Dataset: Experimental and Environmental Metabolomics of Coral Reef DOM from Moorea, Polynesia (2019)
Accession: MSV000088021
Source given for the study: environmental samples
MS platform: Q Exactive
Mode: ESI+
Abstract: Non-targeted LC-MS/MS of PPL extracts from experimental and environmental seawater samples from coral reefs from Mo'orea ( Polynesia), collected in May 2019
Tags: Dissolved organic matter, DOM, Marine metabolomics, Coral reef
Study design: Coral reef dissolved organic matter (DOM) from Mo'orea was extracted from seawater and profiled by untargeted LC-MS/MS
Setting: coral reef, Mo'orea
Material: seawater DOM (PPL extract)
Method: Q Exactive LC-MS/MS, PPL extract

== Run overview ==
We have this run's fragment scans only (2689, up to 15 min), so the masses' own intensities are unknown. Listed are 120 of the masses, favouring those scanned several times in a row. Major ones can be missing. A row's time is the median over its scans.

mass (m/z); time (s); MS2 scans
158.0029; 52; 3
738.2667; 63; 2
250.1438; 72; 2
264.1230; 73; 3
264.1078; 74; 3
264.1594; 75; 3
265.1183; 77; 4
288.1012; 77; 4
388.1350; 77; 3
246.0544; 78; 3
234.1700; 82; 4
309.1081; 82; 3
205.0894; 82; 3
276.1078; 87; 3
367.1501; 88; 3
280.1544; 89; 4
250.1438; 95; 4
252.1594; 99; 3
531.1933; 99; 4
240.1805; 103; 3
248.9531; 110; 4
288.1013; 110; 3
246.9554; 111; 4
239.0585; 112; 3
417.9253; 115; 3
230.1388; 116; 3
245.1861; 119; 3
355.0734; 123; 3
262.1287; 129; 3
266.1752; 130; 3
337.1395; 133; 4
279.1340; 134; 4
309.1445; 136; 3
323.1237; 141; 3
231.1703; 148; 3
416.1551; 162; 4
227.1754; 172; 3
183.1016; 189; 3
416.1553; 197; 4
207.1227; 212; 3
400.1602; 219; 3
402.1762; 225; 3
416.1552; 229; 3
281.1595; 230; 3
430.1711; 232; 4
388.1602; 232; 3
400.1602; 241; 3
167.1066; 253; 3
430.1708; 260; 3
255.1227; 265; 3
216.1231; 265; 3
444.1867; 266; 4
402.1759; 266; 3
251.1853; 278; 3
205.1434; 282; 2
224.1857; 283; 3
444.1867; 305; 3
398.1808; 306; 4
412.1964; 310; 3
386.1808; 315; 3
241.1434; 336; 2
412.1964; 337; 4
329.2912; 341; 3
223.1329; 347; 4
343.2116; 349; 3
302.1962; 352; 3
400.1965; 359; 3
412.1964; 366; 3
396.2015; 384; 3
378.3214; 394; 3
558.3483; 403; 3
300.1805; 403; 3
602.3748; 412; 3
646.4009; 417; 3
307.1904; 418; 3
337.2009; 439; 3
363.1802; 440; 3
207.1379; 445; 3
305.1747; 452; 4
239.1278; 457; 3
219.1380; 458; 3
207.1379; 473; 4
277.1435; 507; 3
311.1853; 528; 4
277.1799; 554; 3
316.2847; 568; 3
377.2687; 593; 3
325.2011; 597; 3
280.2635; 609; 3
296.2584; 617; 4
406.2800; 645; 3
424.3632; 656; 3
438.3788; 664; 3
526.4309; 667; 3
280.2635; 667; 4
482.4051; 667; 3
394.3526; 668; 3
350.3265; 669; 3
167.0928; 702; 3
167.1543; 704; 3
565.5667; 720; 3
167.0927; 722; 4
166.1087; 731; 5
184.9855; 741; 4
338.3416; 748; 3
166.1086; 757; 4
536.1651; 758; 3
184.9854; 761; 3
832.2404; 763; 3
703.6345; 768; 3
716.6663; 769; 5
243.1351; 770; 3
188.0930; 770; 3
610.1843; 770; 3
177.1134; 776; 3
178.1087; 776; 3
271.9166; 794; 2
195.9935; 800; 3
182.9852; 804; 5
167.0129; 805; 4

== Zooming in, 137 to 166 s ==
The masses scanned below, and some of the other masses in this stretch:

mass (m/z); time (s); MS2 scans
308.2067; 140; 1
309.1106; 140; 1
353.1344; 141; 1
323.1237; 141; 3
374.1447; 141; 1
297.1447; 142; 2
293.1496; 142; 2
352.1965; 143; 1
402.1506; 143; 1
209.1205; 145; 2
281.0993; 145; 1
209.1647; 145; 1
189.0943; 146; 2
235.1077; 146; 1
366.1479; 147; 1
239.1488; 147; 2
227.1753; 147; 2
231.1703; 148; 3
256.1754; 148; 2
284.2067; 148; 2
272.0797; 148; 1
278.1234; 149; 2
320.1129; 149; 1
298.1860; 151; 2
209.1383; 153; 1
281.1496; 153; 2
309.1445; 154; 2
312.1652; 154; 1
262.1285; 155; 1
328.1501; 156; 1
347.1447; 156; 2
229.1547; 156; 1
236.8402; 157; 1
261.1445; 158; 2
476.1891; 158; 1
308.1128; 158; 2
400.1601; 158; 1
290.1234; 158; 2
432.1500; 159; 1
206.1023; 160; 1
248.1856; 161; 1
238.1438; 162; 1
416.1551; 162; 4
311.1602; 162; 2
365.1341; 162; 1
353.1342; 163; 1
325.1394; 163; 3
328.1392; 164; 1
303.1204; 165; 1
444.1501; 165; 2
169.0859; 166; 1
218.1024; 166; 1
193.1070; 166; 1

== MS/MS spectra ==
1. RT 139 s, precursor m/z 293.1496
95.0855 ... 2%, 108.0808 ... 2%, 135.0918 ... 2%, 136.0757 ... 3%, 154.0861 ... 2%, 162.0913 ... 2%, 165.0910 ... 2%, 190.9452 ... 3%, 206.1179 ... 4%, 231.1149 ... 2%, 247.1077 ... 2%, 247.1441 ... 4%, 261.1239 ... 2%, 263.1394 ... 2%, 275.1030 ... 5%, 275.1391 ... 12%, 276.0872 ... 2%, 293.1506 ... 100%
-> Tentative composition C15H21N2O4+. Confidence 0.75.
Peaks: 95.0855 C7H11+; 108.0808 C7H10N+; 135.0918 C8H11N2+; 136.0757 C8H10NO+; 154.0861 C8H12NO2+; 162.0913 C10H12NO+; 165.0910 C10H13O2+; 206.1179 C12H16NO2+ (loss of C3H5NO2); 247.1077 C13H15N2O3+ (loss of C2H6O); 247.1441 C14H19N2O2+ (loss of CH2O2); 261.1239 C14H17N2O3+ (loss of CH4O); 263.1394 C14H19N2O3+ (loss of CH2O); 275.1391 C15H19N2O3+ (loss of H2O); 293.1506 C15H21N2O4+ (precursor)

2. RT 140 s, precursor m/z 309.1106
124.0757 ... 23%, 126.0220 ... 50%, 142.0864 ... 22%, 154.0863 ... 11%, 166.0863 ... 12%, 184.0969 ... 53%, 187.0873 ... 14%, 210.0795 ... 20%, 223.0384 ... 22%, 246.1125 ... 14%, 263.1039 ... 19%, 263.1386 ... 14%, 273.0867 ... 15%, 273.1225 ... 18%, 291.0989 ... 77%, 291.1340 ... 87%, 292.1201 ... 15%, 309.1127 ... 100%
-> Reads as metal adduct ion. Confidence 0.56.

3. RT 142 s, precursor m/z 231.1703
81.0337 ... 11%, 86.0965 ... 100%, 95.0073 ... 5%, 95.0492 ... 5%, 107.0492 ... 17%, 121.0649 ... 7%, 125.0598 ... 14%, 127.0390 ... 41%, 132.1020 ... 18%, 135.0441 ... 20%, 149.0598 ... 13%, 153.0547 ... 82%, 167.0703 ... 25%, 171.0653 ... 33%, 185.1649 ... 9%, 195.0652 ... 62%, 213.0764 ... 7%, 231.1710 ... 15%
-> Tentative composition C11H23N2O3+. Much of the strong signal is not assigned to this ion.

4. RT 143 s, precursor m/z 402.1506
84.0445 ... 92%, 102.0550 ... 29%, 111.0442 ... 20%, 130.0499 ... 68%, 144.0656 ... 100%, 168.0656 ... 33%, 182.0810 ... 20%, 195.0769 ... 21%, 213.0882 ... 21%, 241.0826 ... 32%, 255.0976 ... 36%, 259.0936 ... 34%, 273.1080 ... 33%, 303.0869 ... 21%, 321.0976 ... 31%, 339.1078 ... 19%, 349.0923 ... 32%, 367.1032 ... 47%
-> Composition C16H24N3O9+; not identified further. Confidence 0.97. Likely class: Carboxylic acids and derivatives.
Peaks: 84.0445 C4H6NO+; 102.0550 C4H8NO2+; 111.0442 C6H7O2+; 130.0499 C5H8NO3+; 144.0656 C6H10NO3+; 168.0656 C8H10NO3+; 182.0810 C9H12NO3+; 195.0769 C9H11N2O3+; 241.0826 C10H13N2O5+; 255.0976 C11H15N2O5+; 273.1080 C11H17N2O6+

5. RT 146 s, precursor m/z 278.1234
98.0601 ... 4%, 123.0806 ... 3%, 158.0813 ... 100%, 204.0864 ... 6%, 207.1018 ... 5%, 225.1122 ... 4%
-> Ion C11H20NO7+, likely [M+H]+ of C11H19NO7; structure open. Confidence 0.95. Likely class: Carboxylic acids and derivatives.
Peaks: 158.0813 C7H12NO3+; 204.0864 C8H14NO5+ (loss of C3H6O2)

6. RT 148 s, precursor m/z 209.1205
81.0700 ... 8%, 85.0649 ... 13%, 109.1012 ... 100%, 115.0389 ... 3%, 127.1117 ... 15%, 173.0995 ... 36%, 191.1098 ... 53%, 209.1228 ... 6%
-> Ion C9H21O3S+, likely [M+H]+ of C9H20O3S; structure open. Confidence 0.95.
Peaks: 81.0700 C6H9+; 85.0649 C5H9O+; 109.1012 C8H13+; 127.1117 C8H15O+; 173.0995 C9H17OS+ (loss of 2 H2O); 191.1098 C9H19O2S+ (loss of H2O); 209.1228 C9H21O3S+ (precursor)

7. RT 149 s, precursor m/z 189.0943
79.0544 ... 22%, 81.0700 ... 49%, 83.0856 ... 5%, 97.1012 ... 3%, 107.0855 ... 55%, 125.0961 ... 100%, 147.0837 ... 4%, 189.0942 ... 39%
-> Composition C9H17O2S+; not identified further. Confidence 0.93.
Peaks: 79.0544 C6H7+; 81.0700 C6H9+; 83.0856 C6H11+; 107.0855 C8H11+; 125.0961 C8H13O+ (loss of CH4OS); 189.0942 C9H17O2S+ (precursor)

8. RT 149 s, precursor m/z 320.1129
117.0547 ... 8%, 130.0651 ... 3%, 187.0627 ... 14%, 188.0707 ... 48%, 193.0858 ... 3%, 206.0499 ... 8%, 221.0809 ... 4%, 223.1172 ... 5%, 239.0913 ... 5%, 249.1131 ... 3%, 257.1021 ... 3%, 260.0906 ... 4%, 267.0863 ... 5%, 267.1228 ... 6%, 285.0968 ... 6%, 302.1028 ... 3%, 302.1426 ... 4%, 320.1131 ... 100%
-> Tentative composition C16H18NO6+. Confidence 0.77.
Peaks: 117.0547 C5H9O3+; 130.0651 C9H8N+; 187.0627 C11H9NO2+•; 188.0707 C11H10NO2+; 193.0858 C11H13O3+; 221.0809 C12H13O4+ (loss of C4H5NO2); 239.0913 C12H15O5+ (loss of C4H3NO); 249.1131 C14H17O4+ (loss of C2HNO2); 267.0863 C13H15O6+ (loss of C3H3N); 302.1028 C16H16NO5+ (loss of H2O); 320.1131 C16H18NO6+ (precursor)

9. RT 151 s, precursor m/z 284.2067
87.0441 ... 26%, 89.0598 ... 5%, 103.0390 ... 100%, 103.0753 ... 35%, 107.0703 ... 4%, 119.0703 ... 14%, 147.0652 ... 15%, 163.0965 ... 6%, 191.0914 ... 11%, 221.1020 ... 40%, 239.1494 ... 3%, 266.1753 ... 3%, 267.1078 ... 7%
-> Tentative composition C12H30NO6+. Confidence 0.59.
Peaks: 87.0441 C4H7O2+; 89.0598 C4H9O2+; 103.0390 C4H7O3+; 103.0753 C5H11O2+; 119.0703 C5H11O3+; 147.0652 C6H11O4+

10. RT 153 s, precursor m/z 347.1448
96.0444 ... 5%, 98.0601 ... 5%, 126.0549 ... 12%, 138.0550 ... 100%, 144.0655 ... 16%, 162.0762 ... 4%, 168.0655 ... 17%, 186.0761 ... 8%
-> Tentatively (NAM)-A, CC(=O)NC1C(O)OC(CO)C(O)C1OC(C)C(=O)NC(C)C(=O)O (C14H24N2O9, [M+H-H2O]+). Confidence 0.51. Likely class: Organooxygen compounds.
Peaks: 96.0444 C5H6NO+; 98.0601 C5H8NO+; 126.0549 C6H8NO2+; 138.0550 C7H8NO2+; 144.0655 C6H10NO3+; 168.0655 C8H10NO3+; 186.0761 C8H12NO4+
Possible structures for C14H24N2O9 [M+H-H2O]+ (probability): (NAM)-A, CC(=O)NC1C(O)OC(CO)C(O)C1OC(C)C(=O)NC(C)C(=O)O 0.51; not listed 0.49

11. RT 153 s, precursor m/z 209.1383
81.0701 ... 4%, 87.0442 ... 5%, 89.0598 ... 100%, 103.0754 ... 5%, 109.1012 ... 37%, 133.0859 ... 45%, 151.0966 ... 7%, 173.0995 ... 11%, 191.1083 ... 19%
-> Ion C9H21O5+, likely [M+H]+ of C9H20O5; structure open. Confidence 0.95.
Peaks: 87.0442 C4H7O2+; 89.0598 C4H9O2+; 103.0754 C5H11O2+; 109.1012 C8H13+; 133.0859 C6H13O3+ (loss of C3H8O2); 151.0966 C6H15O4+ (loss of C3H6O)

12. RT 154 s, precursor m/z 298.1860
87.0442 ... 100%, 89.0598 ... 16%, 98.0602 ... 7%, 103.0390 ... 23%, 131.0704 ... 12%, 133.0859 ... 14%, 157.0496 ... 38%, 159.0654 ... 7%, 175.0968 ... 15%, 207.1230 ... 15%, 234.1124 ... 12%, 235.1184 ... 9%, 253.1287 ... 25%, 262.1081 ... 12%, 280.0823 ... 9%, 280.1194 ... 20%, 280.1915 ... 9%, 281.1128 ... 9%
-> Tentative composition C12H28NO7+. Confidence 0.76.
Peaks: 87.0442 C4H7O2+; 89.0598 C4H9O2+; 98.0602 C5H8NO+; 103.0390 C4H7O3+; 131.0704 C6H11O3+; 133.0859 C6H13O3+; 157.0496 C7H9O4+; 159.0654 C7H11O4+; 207.1230 C9H19O5+ (loss of C3H9NO2); 235.1184 C10H19O6+; 253.1287 C10H21O7+ (loss of C2H7N)

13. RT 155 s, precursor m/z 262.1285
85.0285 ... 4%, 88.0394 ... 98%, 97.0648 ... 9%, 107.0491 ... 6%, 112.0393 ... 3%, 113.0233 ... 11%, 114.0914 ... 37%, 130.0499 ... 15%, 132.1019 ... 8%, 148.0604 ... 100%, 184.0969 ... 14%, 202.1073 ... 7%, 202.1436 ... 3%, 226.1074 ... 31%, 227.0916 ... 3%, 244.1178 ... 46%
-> Ion C11H20NO6+, likely [M+H]+ of C11H19NO6; structure open. Confidence 0.96.
Peaks: 85.0285 C4H5O2+; 88.0394 C3H6NO2+; 97.0648 C6H9O+; 107.0491 C7H7O+; 113.0233 C5H5O3+; 114.0914 C6H12NO+; 130.0499 C5H8NO3+; 132.1019 C6H14NO2+; 148.0604 C5H10NO4+; 184.0969 C9H14NO3+ (loss of C2H6O3); 202.1073 C9H16NO4+ (loss of C2H4O2); 226.1074 C11H16NO4+ (loss of 2 H2O); 244.1178 C11H18NO5+ (loss of H2O)

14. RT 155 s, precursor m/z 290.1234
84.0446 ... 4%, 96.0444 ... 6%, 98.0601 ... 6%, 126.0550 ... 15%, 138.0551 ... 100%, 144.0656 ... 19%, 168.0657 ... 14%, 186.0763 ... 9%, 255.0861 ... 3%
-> Composition C12H20NO7+; not identified further. Confidence 1.00. Likely class: Organooxygen compounds.
Peaks: 96.0444 C5H6NO+; 98.0601 C5H8NO+; 126.0550 C6H8NO2+; 138.0551 C7H8NO2+; 144.0656 C6H10NO3+; 168.0657 C8H10NO3+; 186.0763 C8H12NO4+

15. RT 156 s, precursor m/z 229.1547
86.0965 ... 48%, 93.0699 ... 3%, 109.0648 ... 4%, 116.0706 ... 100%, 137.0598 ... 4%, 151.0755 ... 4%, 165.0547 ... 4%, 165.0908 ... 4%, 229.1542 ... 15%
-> Ion C11H21N2O3+, likely [M+H]+ of C11H20N2O3; structure open. Confidence 0.94. Likely class: Carboxylic acids and derivatives.
Peaks: 86.0965 C5H12N+; 109.0648 C7H9O+; 116.0706 C5H10NO2+; 137.0598 C8H9O2+; 229.1542 C11H21N2O3+ (precursor)
Possible structures for C11H20N2O3 [M+H]+ (probability): Leucylproline, CC(C)CC(N)C(=O)N1CCCC1C(=O)O 0.12; H-Ile-Pro-OH, CCC(C)C(N)C(=O)N1CCCC1C(=O)O 0.11; not listed 0.77

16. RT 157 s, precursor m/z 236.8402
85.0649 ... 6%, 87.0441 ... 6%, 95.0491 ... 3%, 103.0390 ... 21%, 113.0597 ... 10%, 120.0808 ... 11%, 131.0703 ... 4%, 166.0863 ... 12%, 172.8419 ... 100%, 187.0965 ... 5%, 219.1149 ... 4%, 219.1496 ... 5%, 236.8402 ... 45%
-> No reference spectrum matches. Formula: undetermined.

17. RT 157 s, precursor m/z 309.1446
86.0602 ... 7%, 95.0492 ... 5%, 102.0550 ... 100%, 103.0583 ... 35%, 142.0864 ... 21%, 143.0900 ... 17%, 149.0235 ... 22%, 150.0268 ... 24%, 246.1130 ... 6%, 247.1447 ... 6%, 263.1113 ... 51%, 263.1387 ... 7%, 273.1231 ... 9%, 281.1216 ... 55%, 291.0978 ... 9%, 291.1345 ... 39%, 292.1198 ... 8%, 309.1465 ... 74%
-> Ion C15H21N2O5+, likely [M+H]+ of C15H20N2O5; structure open. Confidence 0.83.
Peaks: 86.0602 C4H8NO+; 95.0492 C6H7O+; 102.0550 C4H8NO2+; 142.0864 C7H12NO2+; 149.0235 C8H5O3+; 246.1130 C14H16NO3+ (loss of CH5NO2); 247.1447 C14H19N2O2+ (loss of CH2O3); 263.1387 C14H19N2O3+ (loss of CH2O2); 273.1231 C15H17N2O3+ (loss of 2 H2O); 291.1345 C15H19N2O4+ (loss of H2O); 309.1465 C15H21N2O5+ (precursor)

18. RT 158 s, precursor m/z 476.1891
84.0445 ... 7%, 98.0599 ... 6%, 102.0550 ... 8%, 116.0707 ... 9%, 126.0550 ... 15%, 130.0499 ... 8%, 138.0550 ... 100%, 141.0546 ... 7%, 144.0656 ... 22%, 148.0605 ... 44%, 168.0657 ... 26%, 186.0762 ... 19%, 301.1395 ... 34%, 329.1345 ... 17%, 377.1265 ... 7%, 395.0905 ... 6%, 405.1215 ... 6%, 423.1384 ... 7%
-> C19H29N3O11, [M+H]+: (anNAM)-Ae or an isomer (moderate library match). CC(=O)NC1C2OCC(O2)C(O)C1OC(C)C(=O)NC(C)C(=O)NC(CCC(=O)O)C(=O)O. Compound class: Organic acids and derivatives > Carboxylic acids and derivatives.
Peaks: 98.0599 C5H8NO+; 102.0550 C4H8NO2+; 116.0707 C5H10NO2+; 126.0550 C6H8NO2+; 130.0499 C5H8NO3+; 138.0550 C7H8NO2+; 144.0656 C6H10NO3+; 148.0605 C5H10NO4+; 168.0657 C8H10NO3+; 186.0762 C8H12NO4+; 301.1395 C13H21N2O6+; 329.1345 C14H21N2O7+

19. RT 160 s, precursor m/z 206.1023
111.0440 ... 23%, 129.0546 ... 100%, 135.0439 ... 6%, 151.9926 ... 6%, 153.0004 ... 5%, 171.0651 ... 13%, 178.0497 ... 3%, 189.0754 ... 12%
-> Composition C8H16NO5+; not identified further. Confidence 0.93.
Peaks: 111.0440 C6H7O2+; 129.0546 C6H9O3+ (loss of C2H7NO2); 135.0439 C8H7O2+; 171.0651 C8H11O4+ (loss of H2O + NH3); 189.0754 C8H13O5+ (loss of NH3)

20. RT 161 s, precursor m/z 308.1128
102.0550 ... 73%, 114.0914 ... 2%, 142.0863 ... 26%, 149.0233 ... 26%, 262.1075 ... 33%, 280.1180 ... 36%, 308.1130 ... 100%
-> Composition C15H18NO6+; not identified further. Confidence 0.99.
Peaks: 102.0550 C4H8NO2+; 142.0863 C7H12NO2+; 149.0233 C8H5O3+; 262.1075 C14H16NO4+ (loss of CH2O2); 280.1180 C14H18NO5+ (loss of CO); 308.1130 C15H18NO6+ (precursor)

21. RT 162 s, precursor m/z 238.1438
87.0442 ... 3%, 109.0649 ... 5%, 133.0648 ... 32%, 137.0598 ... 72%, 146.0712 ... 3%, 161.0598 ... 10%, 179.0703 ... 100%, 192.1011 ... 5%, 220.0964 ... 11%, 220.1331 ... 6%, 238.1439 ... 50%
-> Composition C13H20NO3+; not identified further. Confidence 1.00. Likely class: Carboxylic acids and derivatives.
Peaks: 109.0649 C7H9O+; 133.0648 C9H9O+; 137.0598 C8H9O2+; 161.0598 C10H9O2+; 179.0703 C10H11O3+ (loss of C3H9N); 192.1011 C11H14NO2+ (loss of C2H6O); 220.1331 C13H18NO2+ (loss of H2O); 238.1439 C13H20NO3+ (precursor)

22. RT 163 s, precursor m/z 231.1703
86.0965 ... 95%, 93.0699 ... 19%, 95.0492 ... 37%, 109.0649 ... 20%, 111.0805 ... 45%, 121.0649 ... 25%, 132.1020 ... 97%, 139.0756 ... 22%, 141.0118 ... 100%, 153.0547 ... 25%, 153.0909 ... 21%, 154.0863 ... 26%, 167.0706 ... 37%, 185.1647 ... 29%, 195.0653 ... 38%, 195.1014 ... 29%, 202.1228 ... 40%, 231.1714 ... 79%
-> Ion C11H23N2O3+, likely [M+H]+ of C11H22N2O3; structure open. Confidence 0.92. Likely class: Carboxylic acids and derivatives. This scan alone may not settle the call.
Peaks: 86.0965 C5H12N+; 93.0699 C7H9+; 95.0492 C6H7O+; 109.0649 C7H9O+; 111.0805 C7H11O+; 121.0649 C8H9O+; 132.1020 C6H14NO2+ (loss of C5H9NO); 139.0756 C8H11O2+; 153.0909 C9H13O2+; 154.0863 C8H12NO2+; 185.1647 C10H21N2O+ (loss of CH2O2); 231.1714 C11H23N2O3+ (precursor)

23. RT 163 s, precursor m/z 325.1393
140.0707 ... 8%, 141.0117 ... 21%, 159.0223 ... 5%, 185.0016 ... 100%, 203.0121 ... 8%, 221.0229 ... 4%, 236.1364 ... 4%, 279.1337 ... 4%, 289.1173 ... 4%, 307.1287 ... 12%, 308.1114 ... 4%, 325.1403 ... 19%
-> Composition C15H21N2O6+; not identified further. This scan alone may not settle the call. Much of the strong signal is not assigned to this ion.

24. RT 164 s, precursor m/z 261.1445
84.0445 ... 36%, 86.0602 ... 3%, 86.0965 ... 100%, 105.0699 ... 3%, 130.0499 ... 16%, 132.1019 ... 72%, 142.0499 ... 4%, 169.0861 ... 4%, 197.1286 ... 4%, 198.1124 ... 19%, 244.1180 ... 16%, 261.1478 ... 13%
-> Neutral formula C11H20N2O5 ([M+H]+); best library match gamma-Glutamylleucine, SMILES C(C(C)C)C(N=C(O)CCC(N)C(=O)O)C(=O)O. Regioisomers cannot be ruled out by MS2. Belongs to Organic acids and derivatives / Carboxylic acids and derivatives.
Peaks: 84.0445 C4H6NO+; 86.0602 C4H8NO+; 86.0965 C5H12N+; 130.0499 C5H8NO3+; 132.1019 C6H14NO2+; 142.0499 C6H8NO3+; 169.0861 C9H13O3+ (loss of C2H8N2O2); 198.1124 C10H16NO3+ (loss of CH5NO2); 244.1180 C11H18NO5+ (loss of NH3)

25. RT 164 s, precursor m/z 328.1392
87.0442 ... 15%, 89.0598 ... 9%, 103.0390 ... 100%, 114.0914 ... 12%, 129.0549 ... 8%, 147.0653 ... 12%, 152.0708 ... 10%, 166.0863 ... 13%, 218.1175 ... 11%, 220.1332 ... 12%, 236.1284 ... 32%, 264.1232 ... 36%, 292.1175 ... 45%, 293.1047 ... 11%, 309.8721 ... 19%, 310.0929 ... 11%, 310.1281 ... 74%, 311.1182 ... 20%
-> Ion C15H22NO7+, likely [M+H]+ of C15H21NO7; structure open. Confidence 0.83.
Peaks: 87.0442 C4H7O2+; 89.0598 C4H9O2+; 103.0390 C4H7O3+; 114.0914 C6H12NO+; 129.0549 C6H9O3+; 147.0653 C6H11O4+; 152.0708 C8H10NO2+; 166.0863 C9H12NO2+; 218.1175 C13H16NO2+; 220.1332 C13H18NO2+; 236.1284 C13H18NO3+ (loss of C2H4O4); 264.1232 C14H18NO4+ (loss of CH2O2 + H2O); 292.1175 C15H18NO5+ (loss of 2 H2O); 310.1281 C15H20NO6+ (loss of H2O)
Possible structures for C15H21NO7 [M+H]+ (probability): Sesbanimide A, C=C1COC(O)(C2OCOC(C3CC(=O)NC(=O)C3)C2O)C1C 0.42; CC(=CC1OC(=O)C(C)C1O)C1CNC(C(=O)O)C1CC(=O)O 0.09; C=C1CC(C)C(O)(C2OCOC(C3CC(=O)N=C(O)C3)C2O)O1 0.06; not listed 0.43

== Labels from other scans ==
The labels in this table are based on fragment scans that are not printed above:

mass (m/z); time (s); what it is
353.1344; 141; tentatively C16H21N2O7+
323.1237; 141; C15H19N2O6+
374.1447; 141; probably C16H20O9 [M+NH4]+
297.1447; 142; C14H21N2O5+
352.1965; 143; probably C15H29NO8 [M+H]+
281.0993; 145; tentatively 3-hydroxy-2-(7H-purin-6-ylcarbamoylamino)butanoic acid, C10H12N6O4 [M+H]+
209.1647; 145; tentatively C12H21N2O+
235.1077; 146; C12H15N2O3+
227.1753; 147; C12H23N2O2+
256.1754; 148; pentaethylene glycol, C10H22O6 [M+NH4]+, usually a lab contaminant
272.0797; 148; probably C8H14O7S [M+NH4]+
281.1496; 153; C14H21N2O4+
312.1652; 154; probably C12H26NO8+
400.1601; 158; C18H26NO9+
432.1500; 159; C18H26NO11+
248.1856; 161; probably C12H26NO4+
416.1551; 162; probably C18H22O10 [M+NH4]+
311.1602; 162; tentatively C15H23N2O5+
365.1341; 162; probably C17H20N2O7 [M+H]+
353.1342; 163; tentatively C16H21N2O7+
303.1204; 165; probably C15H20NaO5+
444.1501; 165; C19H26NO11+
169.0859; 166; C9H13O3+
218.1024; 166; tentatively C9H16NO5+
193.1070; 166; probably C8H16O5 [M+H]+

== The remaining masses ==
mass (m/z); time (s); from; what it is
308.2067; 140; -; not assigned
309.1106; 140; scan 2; probably a metal adduct ion
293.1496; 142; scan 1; tentatively C15H21N2O4+
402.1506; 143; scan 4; C16H24N3O9+
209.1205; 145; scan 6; probably C9H20O3S [M+H]+
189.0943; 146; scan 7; C9H17O2S+
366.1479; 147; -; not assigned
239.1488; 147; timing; probably [M+H]+ of the molecule that gives 256.1754 (pentaethylene glycol), usually a lab contaminant
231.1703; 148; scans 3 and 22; probably C11H22N2O3 [M+H]+
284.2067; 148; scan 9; tentatively C12H30NO6+
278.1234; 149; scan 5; probably C11H19NO7 [M+H]+
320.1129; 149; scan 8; tentatively C16H18NO6+
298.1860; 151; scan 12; tentatively C12H28NO7+
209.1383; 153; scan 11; probably C9H20O5 [M+H]+
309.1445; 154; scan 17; probably C15H20N2O5 [M+H]+
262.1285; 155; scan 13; probably C11H19NO6 [M+H]+
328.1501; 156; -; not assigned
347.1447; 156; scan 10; tentatively (NAM)-A, C14H24N2O9 [M+H-H2O]+
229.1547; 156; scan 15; probably C11H20N2O3 [M+H]+
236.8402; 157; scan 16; not assigned
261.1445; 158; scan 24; putatively gamma-Glutamylleucine or an isomer, C11H20N2O5 [M+H]+
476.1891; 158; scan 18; tentatively (anNAM)-Ae or an isomer, C19H29N3O11 [M+H]+
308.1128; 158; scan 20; C15H18NO6+
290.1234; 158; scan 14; C12H20NO7+
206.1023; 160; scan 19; C8H16NO5+
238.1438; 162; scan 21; C13H20NO3+
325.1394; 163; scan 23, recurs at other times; probably C15H21N2O6+ (the spectrum may be mixed) (perhaps background, or a peak's tail)
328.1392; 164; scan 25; probably C15H21NO7 [M+H]+

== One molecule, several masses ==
- At 148 s, 2 masses probably come from one molecule, pentaethylene glycol (C10H22O6), usually a lab contaminant: 256.1754 [M+NH4]+ and 239.1488 [M+H]+.